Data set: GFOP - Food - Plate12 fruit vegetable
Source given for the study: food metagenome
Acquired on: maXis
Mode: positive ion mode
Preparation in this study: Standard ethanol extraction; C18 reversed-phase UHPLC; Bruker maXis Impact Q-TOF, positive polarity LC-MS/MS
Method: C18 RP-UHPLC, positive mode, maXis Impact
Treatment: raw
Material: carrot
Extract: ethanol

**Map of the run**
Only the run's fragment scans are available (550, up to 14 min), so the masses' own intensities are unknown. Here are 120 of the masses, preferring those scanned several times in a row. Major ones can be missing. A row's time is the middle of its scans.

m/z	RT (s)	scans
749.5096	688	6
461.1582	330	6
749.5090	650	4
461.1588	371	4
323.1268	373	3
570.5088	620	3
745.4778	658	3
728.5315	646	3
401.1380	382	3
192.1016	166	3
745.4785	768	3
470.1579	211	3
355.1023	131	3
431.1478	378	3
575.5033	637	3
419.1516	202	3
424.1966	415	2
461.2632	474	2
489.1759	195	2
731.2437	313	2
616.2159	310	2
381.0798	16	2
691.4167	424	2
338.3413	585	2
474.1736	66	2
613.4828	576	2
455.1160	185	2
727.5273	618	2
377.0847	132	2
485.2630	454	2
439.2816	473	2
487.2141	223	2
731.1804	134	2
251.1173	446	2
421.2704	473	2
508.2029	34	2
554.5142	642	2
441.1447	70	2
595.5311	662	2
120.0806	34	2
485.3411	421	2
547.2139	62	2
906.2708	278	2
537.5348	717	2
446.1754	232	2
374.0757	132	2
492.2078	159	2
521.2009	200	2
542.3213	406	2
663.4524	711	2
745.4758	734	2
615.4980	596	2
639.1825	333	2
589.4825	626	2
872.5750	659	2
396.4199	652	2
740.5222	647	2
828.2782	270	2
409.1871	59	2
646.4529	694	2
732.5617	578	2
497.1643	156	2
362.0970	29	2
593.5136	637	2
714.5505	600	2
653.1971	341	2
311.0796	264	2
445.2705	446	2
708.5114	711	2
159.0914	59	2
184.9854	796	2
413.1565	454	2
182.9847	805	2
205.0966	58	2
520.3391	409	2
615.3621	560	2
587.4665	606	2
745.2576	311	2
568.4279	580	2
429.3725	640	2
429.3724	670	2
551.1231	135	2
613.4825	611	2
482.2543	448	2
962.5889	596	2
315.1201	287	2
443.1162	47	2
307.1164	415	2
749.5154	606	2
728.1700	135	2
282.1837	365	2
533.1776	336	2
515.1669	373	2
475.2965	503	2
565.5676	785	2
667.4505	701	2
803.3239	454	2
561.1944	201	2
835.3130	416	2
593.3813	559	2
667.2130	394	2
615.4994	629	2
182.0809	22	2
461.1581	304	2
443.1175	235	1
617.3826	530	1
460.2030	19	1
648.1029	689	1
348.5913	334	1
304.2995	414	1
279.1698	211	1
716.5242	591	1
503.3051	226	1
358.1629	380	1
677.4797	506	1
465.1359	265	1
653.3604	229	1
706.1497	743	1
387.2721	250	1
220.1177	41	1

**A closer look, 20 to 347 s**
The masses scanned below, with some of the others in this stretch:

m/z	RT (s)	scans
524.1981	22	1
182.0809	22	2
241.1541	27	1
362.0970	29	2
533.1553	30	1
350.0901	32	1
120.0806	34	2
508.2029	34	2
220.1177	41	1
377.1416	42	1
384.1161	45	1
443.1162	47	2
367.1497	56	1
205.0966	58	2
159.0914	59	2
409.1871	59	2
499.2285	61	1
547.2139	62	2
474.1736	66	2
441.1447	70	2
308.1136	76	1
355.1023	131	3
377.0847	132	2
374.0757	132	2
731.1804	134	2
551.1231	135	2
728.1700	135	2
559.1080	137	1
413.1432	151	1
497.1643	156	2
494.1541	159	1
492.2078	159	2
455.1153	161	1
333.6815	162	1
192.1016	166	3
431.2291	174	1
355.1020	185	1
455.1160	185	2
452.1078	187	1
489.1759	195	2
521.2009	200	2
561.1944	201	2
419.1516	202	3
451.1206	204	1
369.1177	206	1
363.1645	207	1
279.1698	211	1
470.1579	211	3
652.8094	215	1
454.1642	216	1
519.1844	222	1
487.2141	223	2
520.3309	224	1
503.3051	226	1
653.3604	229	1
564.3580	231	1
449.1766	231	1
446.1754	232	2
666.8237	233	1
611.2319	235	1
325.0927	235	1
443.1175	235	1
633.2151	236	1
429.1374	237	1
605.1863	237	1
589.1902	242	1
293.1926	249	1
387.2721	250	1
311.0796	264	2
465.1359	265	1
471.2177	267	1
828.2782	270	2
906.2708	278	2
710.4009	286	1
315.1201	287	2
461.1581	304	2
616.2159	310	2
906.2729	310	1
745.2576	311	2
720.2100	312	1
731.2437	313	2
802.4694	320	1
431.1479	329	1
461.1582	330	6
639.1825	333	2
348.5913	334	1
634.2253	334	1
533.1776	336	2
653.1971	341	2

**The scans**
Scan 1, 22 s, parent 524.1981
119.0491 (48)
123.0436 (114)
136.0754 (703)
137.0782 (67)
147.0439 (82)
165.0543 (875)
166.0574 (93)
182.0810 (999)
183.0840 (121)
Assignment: Small ions: 136.0754 C8H10NO+, 123.0436 C7H7O2+. Commonly read as 136.0754 (tyrosine immonium), though other structures fit. No formula scored well. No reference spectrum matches.

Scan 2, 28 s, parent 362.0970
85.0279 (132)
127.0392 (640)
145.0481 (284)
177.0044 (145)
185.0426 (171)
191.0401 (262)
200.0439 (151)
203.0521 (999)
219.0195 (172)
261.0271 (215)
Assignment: Losses from the precursor: C6H10O5 to 200.0439. Small ions: 127.0392 C6H7O3+, 85.0279 C4H5O2+. No formula scored well. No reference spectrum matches.

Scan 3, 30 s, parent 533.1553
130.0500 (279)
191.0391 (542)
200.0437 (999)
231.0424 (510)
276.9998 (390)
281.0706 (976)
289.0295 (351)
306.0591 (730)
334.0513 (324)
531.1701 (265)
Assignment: Small ions: 130.0500 C5H8NO3+. No formula scored well. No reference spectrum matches.

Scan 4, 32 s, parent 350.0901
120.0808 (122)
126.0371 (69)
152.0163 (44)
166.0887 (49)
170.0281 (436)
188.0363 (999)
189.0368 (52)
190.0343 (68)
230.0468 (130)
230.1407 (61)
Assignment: Losses from the precursor: C6H10O5 to 188.0363. Small ions: 120.0808 C8H10N+. No formula scored well. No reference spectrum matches.

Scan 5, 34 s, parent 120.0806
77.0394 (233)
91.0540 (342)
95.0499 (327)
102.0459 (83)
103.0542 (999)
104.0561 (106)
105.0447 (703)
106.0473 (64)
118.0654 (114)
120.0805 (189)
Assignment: The ion is C8H10N+. Possibly formed in the source.

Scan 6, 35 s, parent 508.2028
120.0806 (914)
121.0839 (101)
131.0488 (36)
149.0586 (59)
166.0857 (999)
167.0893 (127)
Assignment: Small ions: 120.0806 C8H10N+. Commonly read as 120.0806 (phenylalanine immonium), though other structures fit. No formula scored well. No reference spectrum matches.

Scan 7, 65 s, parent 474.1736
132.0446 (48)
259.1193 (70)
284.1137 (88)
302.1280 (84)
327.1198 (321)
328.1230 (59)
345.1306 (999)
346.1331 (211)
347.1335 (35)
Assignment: [M+H]+ of C20H23N7O7, probably Folinic acid, Nc1nc(=O)c2c([nH]1)NCC(CNc1ccc(C(=O)NC(CCC(=O)O)C(=O)O)cc1)N2C=O. (p = 0.75). Class: Carboxylic acids and derivatives.
Ranked candidates for C20H23N7O7 [M+H]+: 0.75 Folinic acid, Nc1nc(=O)c2c([nH]1)NCC(CNc1ccc(C(=O)NC(CCC(=O)O)C(=O)O)cc1)N2C=O; 0.05 CN1C(=O)c2nc(N)nc(=O)n2CC1CNc1ccc(C(=O)NC(CCC(=O)O)C(=O)O)cc1; 0.03 10-Formyltetrahydrofolate, Nc1nc2c(c(=O)[nH]1)NC(CN(C=O)c1ccc(C(=O)NC(CCC(=O)O)C(=O)O)cc1)CN2; 0.17 other
Assigned peaks: 327.1198 C15H15N6O3+ (piece *C(=O)c1ccc(NCC2CNc3[nH]c(N)nc(=O)c3N2C=O)cc1); 284.1137 C14H14N5O2+; 132.0446 C8H6NO+

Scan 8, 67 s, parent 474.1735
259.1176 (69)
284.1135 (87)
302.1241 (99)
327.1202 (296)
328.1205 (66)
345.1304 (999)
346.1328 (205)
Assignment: [M+H]+ of C20H23N7O7, probably Folinic acid, Nc1nc(=O)c2c([nH]1)NCC(CNc1ccc(C(=O)NC(CCC(=O)O)C(=O)O)cc1)N2C=O. (p = 0.75). Class: Carboxylic acids and derivatives.
Ranked candidates for C20H23N7O7 [M+H]+: 0.75 Folinic acid, Nc1nc(=O)c2c([nH]1)NCC(CNc1ccc(C(=O)NC(CCC(=O)O)C(=O)O)cc1)N2C=O; 0.05 CN1C(=O)c2nc(N)nc(=O)n2CC1CNc1ccc(C(=O)NC(CCC(=O)O)C(=O)O)cc1; 0.03 10-Formyltetrahydrofolate, Nc1nc2c(c(=O)[nH]1)NC(CN(C=O)c1ccc(C(=O)NC(CCC(=O)O)C(=O)O)cc1)CN2; 0.17 other
Assigned peaks: 345.1304 C15H17N6O4+; 302.1241 C14H16N5O3+; 284.1135 C14H14N5O2+

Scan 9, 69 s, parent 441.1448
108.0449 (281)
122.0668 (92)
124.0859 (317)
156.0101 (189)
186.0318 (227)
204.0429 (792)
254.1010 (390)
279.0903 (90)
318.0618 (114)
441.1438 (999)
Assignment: [M+H]+ of C18H24N4O7S, probably Cc1cc(C)nc(NS(=O)(=O)c2ccc(NC3OC(CO)C(O)C(O)C3O)cc2)n1. (p = 0.71). Class: Benzene and substituted derivatives.
Ranked candidates for C18H24N4O7S [M+H]+: 0.71 Cc1cc(C)nc(NS(=O)(=O)c2ccc(NC3OC(CO)C(O)C(O)C3O)cc2)n1; 0.29 other
Assigned peaks: 441.1438 precursor; 279.0903 C12H15N4O2S+ (piece *Nc1ccc(S(=O)(=O)Nc2nc(C)cc(C)n2)cc1); 254.1010 C12H16NO5+ (piece *c1ccc(NC2OC(CO)C(O)C(O)C2O)cc1); 186.0318 C6H8N3O2S+ (piece *S(=O)(=O)Nc1nc(C)cc(C)n1); 156.0101 C6H6NO2S+; 124.0859 C6H10N3+ (piece *Nc1nc(C)cc(C)n1); 108.0449 C6H6NO+

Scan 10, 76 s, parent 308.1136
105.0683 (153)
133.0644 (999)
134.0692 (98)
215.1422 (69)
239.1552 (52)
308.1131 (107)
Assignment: Tentative formulas, best first: C16H22NOS2+, score 0.15. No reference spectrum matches.

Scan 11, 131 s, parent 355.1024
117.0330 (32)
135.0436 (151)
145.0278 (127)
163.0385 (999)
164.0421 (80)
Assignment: Chlorogenic Acid, C16H18O9, [M+H]+, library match (level 2). SMILES C1(O)(C(=O)O)CC(O)C(O)C(OC(=O)C=Cc2ccc(O)c(O)c2)C1 Could also be Cryptochlorogenic acid (O=C(C=Cc1ccc(O)c(O)c1)OC1C(O)CC(O)(C(=O)O)CC1O).
Assigned peaks: 163.0385 C9H7O3+; 145.0278 C9H5O2+; 135.0436 C8H7O2+; 117.0330 C8H5O+

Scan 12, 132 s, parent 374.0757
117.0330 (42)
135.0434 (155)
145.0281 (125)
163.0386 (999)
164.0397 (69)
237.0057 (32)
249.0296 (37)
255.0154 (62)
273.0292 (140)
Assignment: No formula scored well. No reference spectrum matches.

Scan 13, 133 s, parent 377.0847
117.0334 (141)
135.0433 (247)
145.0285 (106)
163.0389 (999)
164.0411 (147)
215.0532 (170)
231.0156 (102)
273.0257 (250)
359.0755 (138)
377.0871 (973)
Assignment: Appears at about the same time as scan 11, and together they fit one molecule, C16H18O9, as [M+H]+ there and [M+Na]+ here. From this scan alone: No formula scored well. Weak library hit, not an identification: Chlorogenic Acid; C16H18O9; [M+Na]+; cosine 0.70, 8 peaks.

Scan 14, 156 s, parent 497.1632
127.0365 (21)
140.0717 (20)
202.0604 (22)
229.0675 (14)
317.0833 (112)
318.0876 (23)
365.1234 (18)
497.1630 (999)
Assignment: [M+Na]+ of C21H30O12; a weak lead is COc1cc(C=CCO)ccc1OC1OC(COC2OCC(O)(CO)C2O)C(O)C(O)C1O or something close to it. This ion alone may not settle the call. (p = 0.51).
Assigned peaks: 497.1630 precursor; 365.1234 C18H21O8+; 317.0833 C11H18NaO9+; 229.0675 C8H14NaO6+; 127.0365 C4H8NaO3+

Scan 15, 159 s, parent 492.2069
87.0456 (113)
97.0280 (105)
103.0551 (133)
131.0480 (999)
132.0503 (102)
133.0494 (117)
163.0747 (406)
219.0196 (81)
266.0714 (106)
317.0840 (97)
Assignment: Comes out with scan 14, and together they fit one molecule, C21H30O12, as [M+Na]+ there and [M+NH4]+ here. Without that clue: Small ions: 97.0280 C5H5O2+. No formula scored well. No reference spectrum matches.

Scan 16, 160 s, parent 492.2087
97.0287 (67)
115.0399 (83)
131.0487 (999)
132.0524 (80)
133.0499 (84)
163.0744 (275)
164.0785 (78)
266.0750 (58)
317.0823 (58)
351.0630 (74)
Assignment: Elutes with scan 14, and the two masses fit one molecule, C21H30O12, as [M+Na]+ there and [M+NH4]+ here. That would make the ion C21H34NO12+.
Ranked candidates for C21H30O12 [M+NH4]+: 0.06 COc1cc(C=CCO)ccc1OC1OC(CO)C(O)C(OC2OCC(O)(CO)C2O)C1O; 0.04 COc1cc(C=CCOC2OC(COC3OCC(O)(CO)C3O)C(O)C(O)C2O)ccc1O; 0.04 COc1cc(C=CCO)ccc1OC1OC(COC2OCC(O)(CO)C2O)C(O)C(O)C1O; 0.86 other
Assigned peaks: 163.0744 C10H11O2+; 133.0499 C5H9O4+; 131.0487 C9H7O+; 97.0287 C5H5O2+

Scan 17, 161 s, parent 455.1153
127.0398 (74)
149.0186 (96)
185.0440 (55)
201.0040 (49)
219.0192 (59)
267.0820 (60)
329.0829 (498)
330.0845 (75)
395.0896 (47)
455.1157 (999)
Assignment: [M+Na]+ of C18H24O12; a weak lead is Licoagroside B, Cc1occc(=O)c1OC1OC(COC(=O)CC(C)(O)CC(=O)O)C(O)C(O)C1O or something close to it. (p = 0.62).
Ranked candidates for C18H24O12 [M+Na]+: 0.34 Licoagroside B, Cc1occc(=O)c1OC1OC(COC(=O)CC(C)(O)CC(=O)O)C(O)C(O)C1O; 0.66 other
Assigned peaks: 455.1157 precursor; 329.0829 C12H18NaO9+; 267.0820 C11H16NaO6+; 185.0440 C8H9O5+

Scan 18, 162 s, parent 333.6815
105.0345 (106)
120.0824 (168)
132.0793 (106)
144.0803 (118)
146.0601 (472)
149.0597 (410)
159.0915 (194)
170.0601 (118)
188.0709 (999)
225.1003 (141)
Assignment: No formula scored well. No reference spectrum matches.

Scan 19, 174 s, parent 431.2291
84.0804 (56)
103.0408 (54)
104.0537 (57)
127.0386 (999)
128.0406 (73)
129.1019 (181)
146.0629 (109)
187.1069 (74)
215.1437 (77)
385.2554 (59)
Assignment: Small ions: 129.1019 C6H13N2O+, 127.0386 C6H7O3+, 84.0804 C5H10N+. No formula scored well. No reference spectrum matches.

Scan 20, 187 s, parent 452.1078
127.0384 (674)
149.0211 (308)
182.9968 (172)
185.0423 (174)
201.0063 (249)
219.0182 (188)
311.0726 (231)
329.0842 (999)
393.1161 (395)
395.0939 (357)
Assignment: Tentative formulas, best first: C18H24NNaO9P+, score 0.08. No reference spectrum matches.

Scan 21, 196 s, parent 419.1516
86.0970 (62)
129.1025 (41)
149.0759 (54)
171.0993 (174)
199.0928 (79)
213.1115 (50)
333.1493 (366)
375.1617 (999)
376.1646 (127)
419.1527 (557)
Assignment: Likely formula C16H28O11 ([M+Na]+, ion C16H28NaO11+). (p = 0.83).
Assigned peaks: 419.1527 precursor; 375.1617 C15H28NaO9+; 333.1493 C13H26NaO8+; 213.1115 C11H17O4+; 199.0928 C8H16NaO4+; 171.0993 C7H16NaO3+

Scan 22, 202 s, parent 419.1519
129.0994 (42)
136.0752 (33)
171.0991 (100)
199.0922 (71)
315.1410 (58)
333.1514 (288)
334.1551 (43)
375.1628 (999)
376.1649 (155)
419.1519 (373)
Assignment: Likely formula C16H28O11 ([M+Na]+, ion C16H28NaO11+). (p = 0.83).
Assigned peaks: 419.1519 precursor; 375.1628 C15H28NaO9+; 333.1514 C13H26NaO8+; 315.1410 C13H24NaO7+; 171.0991 C7H16NaO3+

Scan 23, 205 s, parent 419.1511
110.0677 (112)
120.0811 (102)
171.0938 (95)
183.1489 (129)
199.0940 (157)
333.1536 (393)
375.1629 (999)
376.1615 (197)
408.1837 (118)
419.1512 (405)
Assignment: Small ions: 120.0811 C8H10N+. No formula scored well. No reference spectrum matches.

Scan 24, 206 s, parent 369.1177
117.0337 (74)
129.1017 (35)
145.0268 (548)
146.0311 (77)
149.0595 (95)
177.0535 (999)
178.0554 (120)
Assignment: The ion is C17H21O9+. This scan alone may not settle the call. (p = 0.97).
Assigned peaks: 177.0535 C10H9O3+; 149.0595 C9H9O2+; 117.0337 C8H5O+

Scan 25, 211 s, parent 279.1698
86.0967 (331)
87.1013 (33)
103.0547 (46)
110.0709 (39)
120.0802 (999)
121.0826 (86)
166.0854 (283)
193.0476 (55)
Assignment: [M+H]+ of C15H22N2O3; a weak lead is H-Phe-Leu-OH, CC(C)CC(NC(=O)C(N)Cc1ccccc1)C(=O)O or something close to it. (p = 0.54). Class: Carboxylic acids and derivatives.
Assigned peaks: 166.0854 C9H12NO2+; 120.0802 C8H10N+; 103.0547 C8H7+; 86.0967 C5H12N+

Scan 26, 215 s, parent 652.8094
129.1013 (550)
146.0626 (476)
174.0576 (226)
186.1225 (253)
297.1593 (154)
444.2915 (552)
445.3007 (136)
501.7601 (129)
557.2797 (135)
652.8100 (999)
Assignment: No formula scored well. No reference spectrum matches.

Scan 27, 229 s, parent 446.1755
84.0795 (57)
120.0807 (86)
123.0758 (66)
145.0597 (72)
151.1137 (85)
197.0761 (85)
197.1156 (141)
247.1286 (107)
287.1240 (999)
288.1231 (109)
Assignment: Small ions: 145.0597 C5H9N2O3+, 120.0807 C8H10N+. No formula scored well. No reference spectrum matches.

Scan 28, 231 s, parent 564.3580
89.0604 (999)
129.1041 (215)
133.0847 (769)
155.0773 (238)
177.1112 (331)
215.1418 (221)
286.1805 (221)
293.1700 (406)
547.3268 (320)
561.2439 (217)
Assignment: Best ion formula, uncertain: C24H54NO13+.

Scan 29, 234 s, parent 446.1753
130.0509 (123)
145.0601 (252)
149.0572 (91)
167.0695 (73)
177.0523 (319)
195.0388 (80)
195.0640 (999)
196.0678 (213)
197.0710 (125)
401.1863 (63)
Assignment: Small ions: 145.0601 C5H9N2O3+. No formula scored well. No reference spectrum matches.

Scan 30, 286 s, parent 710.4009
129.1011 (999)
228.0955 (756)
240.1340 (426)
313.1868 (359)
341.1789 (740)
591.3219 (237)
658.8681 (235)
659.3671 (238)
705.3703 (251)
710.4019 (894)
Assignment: No formula scored well. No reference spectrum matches.

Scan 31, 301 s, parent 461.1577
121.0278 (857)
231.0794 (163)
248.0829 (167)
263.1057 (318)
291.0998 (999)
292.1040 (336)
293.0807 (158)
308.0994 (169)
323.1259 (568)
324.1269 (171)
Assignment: Likely formula C27H24O7 ([M+H]+, ion C27H25O7+). (p = 0.81).
Assigned peaks: 323.1259 C20H19O4+; 293.0807 C18H13O4+; 291.0998 C19H15O3+; 263.1057 C18H15O2+; 248.0829 C17H12O2+•; 231.0794 C17H11O+; 121.0278 C7H5O2+

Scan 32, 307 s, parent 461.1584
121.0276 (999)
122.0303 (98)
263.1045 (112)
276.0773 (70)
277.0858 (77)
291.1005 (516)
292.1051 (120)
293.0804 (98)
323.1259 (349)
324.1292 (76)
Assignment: Likely formula C27H24O7 ([M+H]+, ion C27H25O7+). (p = 0.82).
Assigned peaks: 323.1259 C20H19O4+; 293.0804 C18H13O4+; 291.1005 C19H15O3+; 277.0858 C18H13O3+; 263.1045 C18H15O2+; 121.0276 C7H5O2+

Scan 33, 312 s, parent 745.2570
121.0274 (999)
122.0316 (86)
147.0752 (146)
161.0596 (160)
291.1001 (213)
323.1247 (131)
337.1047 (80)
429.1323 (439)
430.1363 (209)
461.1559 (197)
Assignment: Small ions: 147.0752 C5H11N2O3+. Tentative formulas, best first: C37H42N2NaO13+, score 0.08. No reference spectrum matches.

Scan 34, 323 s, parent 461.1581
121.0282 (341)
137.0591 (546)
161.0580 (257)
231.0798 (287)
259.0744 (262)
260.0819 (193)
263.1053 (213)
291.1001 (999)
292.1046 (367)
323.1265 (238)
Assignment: Likely formula C27H24O7 ([M+H]+, ion C27H25O7+). (p = 0.76).
Assigned peaks: 323.1265 C20H19O4+; 291.1001 C19H15O3+; 263.1053 C18H15O2+; 260.0819 C18H12O2+•; 259.0744 C18H11O2+; 231.0798 C17H11O+; 137.0591 C8H9O2+; 121.0282 C7H5O2+

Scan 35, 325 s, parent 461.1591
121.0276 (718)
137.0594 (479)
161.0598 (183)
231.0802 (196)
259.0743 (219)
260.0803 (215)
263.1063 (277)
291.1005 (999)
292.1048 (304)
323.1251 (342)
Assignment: Likely formula C27H24O7 ([M+H]+, ion C27H25O7+). (p = 0.80).
Assigned peaks: 323.1251 C20H19O4+; 291.1005 C19H15O3+; 263.1063 C18H15O2+; 259.0743 C18H11O2+; 231.0802 C17H11O+; 161.0598 C10H9O2+; 137.0594 C8H9O2+; 121.0276 C7H5O2+

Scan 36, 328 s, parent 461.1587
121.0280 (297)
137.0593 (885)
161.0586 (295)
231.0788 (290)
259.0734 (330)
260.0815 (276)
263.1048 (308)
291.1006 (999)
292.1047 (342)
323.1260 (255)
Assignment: Likely formula C27H24O7 ([M+H]+, ion C27H25O7+). (p = 0.76).
Assigned peaks: 323.1260 C20H19O4+; 291.1006 C19H15O3+; 263.1048 C18H15O2+; 260.0815 C18H12O2+•; 259.0734 C18H11O2+; 231.0788 C17H11O+; 161.0586 C10H9O2+; 137.0593 C8H9O2+; 121.0280 C7H5O2+

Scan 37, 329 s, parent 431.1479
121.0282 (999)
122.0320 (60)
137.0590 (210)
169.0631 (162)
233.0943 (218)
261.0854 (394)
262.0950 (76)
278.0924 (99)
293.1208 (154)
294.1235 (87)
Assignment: Tentative formulas, best first: C18H27N2O8S+, score 0.49. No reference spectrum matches.

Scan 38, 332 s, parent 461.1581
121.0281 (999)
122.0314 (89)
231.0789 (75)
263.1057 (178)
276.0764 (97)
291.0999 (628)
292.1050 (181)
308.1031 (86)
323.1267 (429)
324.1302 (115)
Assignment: Likely formula C27H24O7 ([M+H]+, ion C27H25O7+). (p = 0.82).
Assigned peaks: 323.1267 C20H19O4+; 291.0999 C19H15O3+; 263.1057 C18H15O2+; 231.0789 C17H11O+; 121.0281 C7H5O2+

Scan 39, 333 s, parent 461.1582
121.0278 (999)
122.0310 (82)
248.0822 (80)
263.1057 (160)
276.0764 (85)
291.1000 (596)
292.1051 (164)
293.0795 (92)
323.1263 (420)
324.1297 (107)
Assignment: Likely formula C27H24O7 ([M+H]+, ion C27H25O7+). (p = 0.82).
Assigned peaks: 323.1263 C20H19O4+; 293.0795 C18H13O4+; 291.1000 C19H15O3+; 263.1057 C18H15O2+; 121.0278 C7H5O2+

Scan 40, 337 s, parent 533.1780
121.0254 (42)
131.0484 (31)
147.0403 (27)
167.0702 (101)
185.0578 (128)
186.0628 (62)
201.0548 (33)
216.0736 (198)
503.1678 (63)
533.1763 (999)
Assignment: Losses from the precursor: CH2O to 503.1678. Small ions: 167.0702 C9H11O3+. No formula scored well. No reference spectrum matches.

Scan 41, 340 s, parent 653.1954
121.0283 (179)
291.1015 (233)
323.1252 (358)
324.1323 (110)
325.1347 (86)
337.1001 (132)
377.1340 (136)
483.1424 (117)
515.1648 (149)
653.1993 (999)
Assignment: Tentative formulas, best first: C30H34N2NaO13+, score 0.10. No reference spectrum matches.

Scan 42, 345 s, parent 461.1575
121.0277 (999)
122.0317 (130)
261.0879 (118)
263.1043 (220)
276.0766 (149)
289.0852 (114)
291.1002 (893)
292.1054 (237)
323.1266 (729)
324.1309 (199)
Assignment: Likely formula C27H24O7 ([M+H]+, ion C27H25O7+). (p = 0.81).
Assigned peaks: 323.1266 C20H19O4+; 291.1002 C19H15O3+; 289.0852 C19H13O3+; 276.0766 C18H12O3+•; 121.0277 C7H5O2+

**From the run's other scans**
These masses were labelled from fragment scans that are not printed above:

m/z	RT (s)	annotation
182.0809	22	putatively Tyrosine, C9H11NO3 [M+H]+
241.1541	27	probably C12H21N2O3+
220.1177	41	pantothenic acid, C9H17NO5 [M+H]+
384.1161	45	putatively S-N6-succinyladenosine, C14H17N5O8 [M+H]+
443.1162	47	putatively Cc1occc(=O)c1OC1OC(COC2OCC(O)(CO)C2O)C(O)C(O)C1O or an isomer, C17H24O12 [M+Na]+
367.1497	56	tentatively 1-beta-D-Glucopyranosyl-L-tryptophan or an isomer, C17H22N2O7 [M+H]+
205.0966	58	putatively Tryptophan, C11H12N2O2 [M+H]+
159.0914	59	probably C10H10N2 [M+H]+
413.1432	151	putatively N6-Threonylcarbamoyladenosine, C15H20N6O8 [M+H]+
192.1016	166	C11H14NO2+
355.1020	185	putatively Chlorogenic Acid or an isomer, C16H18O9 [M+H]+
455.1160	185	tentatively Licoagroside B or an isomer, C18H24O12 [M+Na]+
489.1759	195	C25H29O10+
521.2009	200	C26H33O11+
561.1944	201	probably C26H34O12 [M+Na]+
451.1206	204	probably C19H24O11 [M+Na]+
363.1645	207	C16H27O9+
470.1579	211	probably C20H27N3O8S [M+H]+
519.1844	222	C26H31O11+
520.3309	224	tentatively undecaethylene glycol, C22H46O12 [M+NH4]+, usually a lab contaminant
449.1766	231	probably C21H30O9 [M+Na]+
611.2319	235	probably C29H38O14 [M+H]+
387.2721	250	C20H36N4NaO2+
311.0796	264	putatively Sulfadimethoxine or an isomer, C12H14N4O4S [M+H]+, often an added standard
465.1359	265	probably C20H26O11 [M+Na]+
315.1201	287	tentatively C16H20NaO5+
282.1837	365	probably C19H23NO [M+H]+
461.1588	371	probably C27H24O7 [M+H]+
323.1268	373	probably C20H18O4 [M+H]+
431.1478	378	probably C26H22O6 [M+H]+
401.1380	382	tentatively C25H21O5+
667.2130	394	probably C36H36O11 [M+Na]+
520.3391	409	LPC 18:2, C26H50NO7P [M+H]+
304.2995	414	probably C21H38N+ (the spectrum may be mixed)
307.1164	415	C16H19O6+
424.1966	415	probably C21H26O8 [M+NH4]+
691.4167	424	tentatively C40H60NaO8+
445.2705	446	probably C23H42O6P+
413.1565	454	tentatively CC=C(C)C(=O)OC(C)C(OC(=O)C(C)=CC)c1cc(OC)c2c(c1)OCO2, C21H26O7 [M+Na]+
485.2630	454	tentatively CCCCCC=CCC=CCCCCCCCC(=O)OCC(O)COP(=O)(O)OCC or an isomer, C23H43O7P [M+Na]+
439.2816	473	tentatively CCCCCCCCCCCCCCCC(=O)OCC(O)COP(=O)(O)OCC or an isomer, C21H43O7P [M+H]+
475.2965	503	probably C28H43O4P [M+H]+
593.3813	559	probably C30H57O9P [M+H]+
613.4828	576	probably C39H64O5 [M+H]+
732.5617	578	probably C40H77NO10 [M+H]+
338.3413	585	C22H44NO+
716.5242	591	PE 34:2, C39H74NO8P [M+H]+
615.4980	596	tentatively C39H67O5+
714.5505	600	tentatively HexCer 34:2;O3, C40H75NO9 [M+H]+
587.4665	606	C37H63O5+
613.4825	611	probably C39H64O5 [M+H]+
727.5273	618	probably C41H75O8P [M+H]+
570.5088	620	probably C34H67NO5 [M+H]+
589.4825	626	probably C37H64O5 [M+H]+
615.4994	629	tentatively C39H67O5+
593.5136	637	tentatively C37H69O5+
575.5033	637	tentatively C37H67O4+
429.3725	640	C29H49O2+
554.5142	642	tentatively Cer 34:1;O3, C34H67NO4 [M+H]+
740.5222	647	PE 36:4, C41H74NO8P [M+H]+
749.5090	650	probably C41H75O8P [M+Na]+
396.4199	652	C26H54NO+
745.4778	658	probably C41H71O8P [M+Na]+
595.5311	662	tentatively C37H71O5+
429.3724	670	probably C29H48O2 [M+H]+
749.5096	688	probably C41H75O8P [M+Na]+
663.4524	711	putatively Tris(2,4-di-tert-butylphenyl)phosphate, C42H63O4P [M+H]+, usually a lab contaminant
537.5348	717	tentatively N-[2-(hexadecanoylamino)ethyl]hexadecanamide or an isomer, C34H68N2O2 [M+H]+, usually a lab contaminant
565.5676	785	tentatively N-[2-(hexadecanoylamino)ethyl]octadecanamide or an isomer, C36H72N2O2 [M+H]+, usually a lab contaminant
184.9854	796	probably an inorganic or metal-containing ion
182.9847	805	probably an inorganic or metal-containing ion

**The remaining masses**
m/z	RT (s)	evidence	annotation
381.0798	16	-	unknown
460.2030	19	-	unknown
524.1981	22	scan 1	unknown
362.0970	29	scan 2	unknown
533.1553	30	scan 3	unknown
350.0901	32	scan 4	unknown
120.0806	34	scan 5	probably C8H10N+
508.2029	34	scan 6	unknown
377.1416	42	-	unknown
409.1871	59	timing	probably [2M+H]+ of the molecule that gives 205.0966 (putatively Tryptophan)
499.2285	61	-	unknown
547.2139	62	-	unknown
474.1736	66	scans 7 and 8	likely Folinic acid, C20H23N7O7 [M+H]+
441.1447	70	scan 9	likely Cc1cc(C)nc(NS(=O)(=O)c2ccc(NC3OC(CO)C(O)C(O)C3O)cc2)n1, C18H24N4O7S [M+H]+
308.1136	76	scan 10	unknown
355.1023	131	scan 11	putatively Chlorogenic Acid or an isomer, C16H18O9 [M+H]+
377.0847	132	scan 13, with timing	probably [M+Na]+ of the molecule that gives 355.1023 (putatively Chlorogenic Acid or an isomer)
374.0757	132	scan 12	unknown
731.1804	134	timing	probably [2M+Na]+ of the molecule that gives 355.1023 (putatively Chlorogenic Acid or an isomer)
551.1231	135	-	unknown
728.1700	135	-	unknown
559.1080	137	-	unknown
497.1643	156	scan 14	tentatively COc1cc(C=CCO)ccc1OC1OC(COC2OCC(O)(CO)C2O)C(O)C(O)C1O or an isomer, C21H30O12 [M+Na]+
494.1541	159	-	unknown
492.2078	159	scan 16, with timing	probably [M+NH4]+ of the molecule that gives 497.1643 (C21H30O12)
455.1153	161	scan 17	tentatively Licoagroside B or an isomer, C18H24O12 [M+Na]+
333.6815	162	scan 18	unknown
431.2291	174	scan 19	unknown
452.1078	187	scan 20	unknown
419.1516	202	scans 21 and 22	probably C16H28O11 [M+Na]+
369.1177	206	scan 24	probably C17H21O9+
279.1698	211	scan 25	tentatively H-Phe-Leu-OH or an isomer, C15H22N2O3 [M+H]+
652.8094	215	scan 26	unknown
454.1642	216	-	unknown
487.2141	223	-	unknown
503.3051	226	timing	probably [M+H]+ of the molecule that gives 520.3309 (tentatively undecaethylene glycol), usually a lab contaminant
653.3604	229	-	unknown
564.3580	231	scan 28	tentatively C24H54NO13+
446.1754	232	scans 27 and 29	unknown
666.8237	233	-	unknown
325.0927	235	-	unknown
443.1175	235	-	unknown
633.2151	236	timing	probably [M+Na]+ of the molecule that gives 611.2319 (C29H38O14)
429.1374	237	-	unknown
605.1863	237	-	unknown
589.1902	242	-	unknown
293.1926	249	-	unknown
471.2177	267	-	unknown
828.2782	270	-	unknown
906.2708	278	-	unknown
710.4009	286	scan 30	unknown
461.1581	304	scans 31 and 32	probably C27H24O7 [M+H]+
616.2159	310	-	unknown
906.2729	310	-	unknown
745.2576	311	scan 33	unknown
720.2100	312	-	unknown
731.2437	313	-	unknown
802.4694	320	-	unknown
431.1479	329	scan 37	unknown
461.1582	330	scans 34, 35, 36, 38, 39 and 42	probably C27H24O7 [M+H]+
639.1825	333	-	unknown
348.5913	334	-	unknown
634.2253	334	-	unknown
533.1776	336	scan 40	unknown
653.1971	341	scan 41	unknown
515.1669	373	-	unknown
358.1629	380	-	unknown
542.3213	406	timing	probably [M+Na]+ of the molecule that gives 520.3391 (LPC 18:2)
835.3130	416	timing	probably [2M+Na]+ of the molecule that gives 424.1966 (C21H26O8)
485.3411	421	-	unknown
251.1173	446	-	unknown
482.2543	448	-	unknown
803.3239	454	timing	probably [2M+Na]+ of the molecule that gives 413.1565 (C21H26O7)
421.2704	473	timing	probably [M+H-H2O]+ of the molecule that gives 439.2816 (tentatively CCCCCCCCCCCCCCCC(=O)OCC(O)COP(=O)(O)OCC or an isomer)
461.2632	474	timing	probably [M+Na]+ of the molecule that gives 439.2816 (tentatively CCCCCCCCCCCCCCCC(=O)OCC(O)COP(=O)(O)OCC or an isomer)
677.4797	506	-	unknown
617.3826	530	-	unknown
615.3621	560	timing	probably [M+Na]+ of the molecule that gives 593.3813 (C30H57O9P)
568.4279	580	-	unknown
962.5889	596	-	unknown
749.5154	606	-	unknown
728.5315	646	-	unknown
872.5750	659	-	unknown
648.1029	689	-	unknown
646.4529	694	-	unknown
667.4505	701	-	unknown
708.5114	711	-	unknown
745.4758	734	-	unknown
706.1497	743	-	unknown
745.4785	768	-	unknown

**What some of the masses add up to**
- At 58 s, 2 masses probably come from one molecule, putatively Tryptophan (C11H12N2O2): 205.0966 [M+H]+ and 409.1871 [2M+H]+.
- At 131 s, 3 masses probably come from one molecule, putatively Chlorogenic Acid or an isomer (C16H18O9): 355.1023 [M+H]+, 377.0847 [M+Na]+ and 731.1804 [2M+Na]+.
- At 156 s, 2 masses probably come from one molecule, tentatively COc1cc(C=CCO)ccc1OC1OC(COC2OCC(O)(CO)C2O)C(O)C(O)C1O or an isomer (C21H30O12): 497.1643 [M+Na]+ and 492.2078 [M+NH4]+.
- At 224 s, 2 masses probably come from one molecule, tentatively undecaethylene glycol (C22H46O12), usually a lab contaminant: 520.3309 [M+NH4]+ and 503.3051 [M+H]+.
- At 235 s, 2 masses probably come from one molecule, C29H38O14: 611.2319 [M+H]+ and 633.2151 [M+Na]+.
- At 409 s, 2 masses probably come from one molecule, LPC 18:2 (C26H50NO7P): 520.3391 [M+H]+ and 542.3213 [M+Na]+.
- At 415 s, 2 masses probably come from one molecule, C21H26O8: 424.1966 [M+NH4]+ and 835.3130 [2M+Na]+.
- At 454 s, 2 masses probably come from one molecule, tentatively CC=C(C)C(=O)OC(C)C(OC(=O)C(C)=CC)c1cc(OC)c2c(c1)OCO2 (C21H26O7): 413.1565 [M+Na]+ and 803.3239 [2M+Na]+.
- At 473 s, 3 masses probably come from one molecule, tentatively CCCCCCCCCCCCCCCC(=O)OCC(O)COP(=O)(O)OCC or an isomer (C21H43O7P): 439.2816 [M+H]+, 461.2632 [M+Na]+ and 421.2704 [M+H-H2O]+.
- At 559 s, 2 masses probably come from one molecule, C30H57O9P: 593.3813 [M+H]+ and 615.3621 [M+Na]+.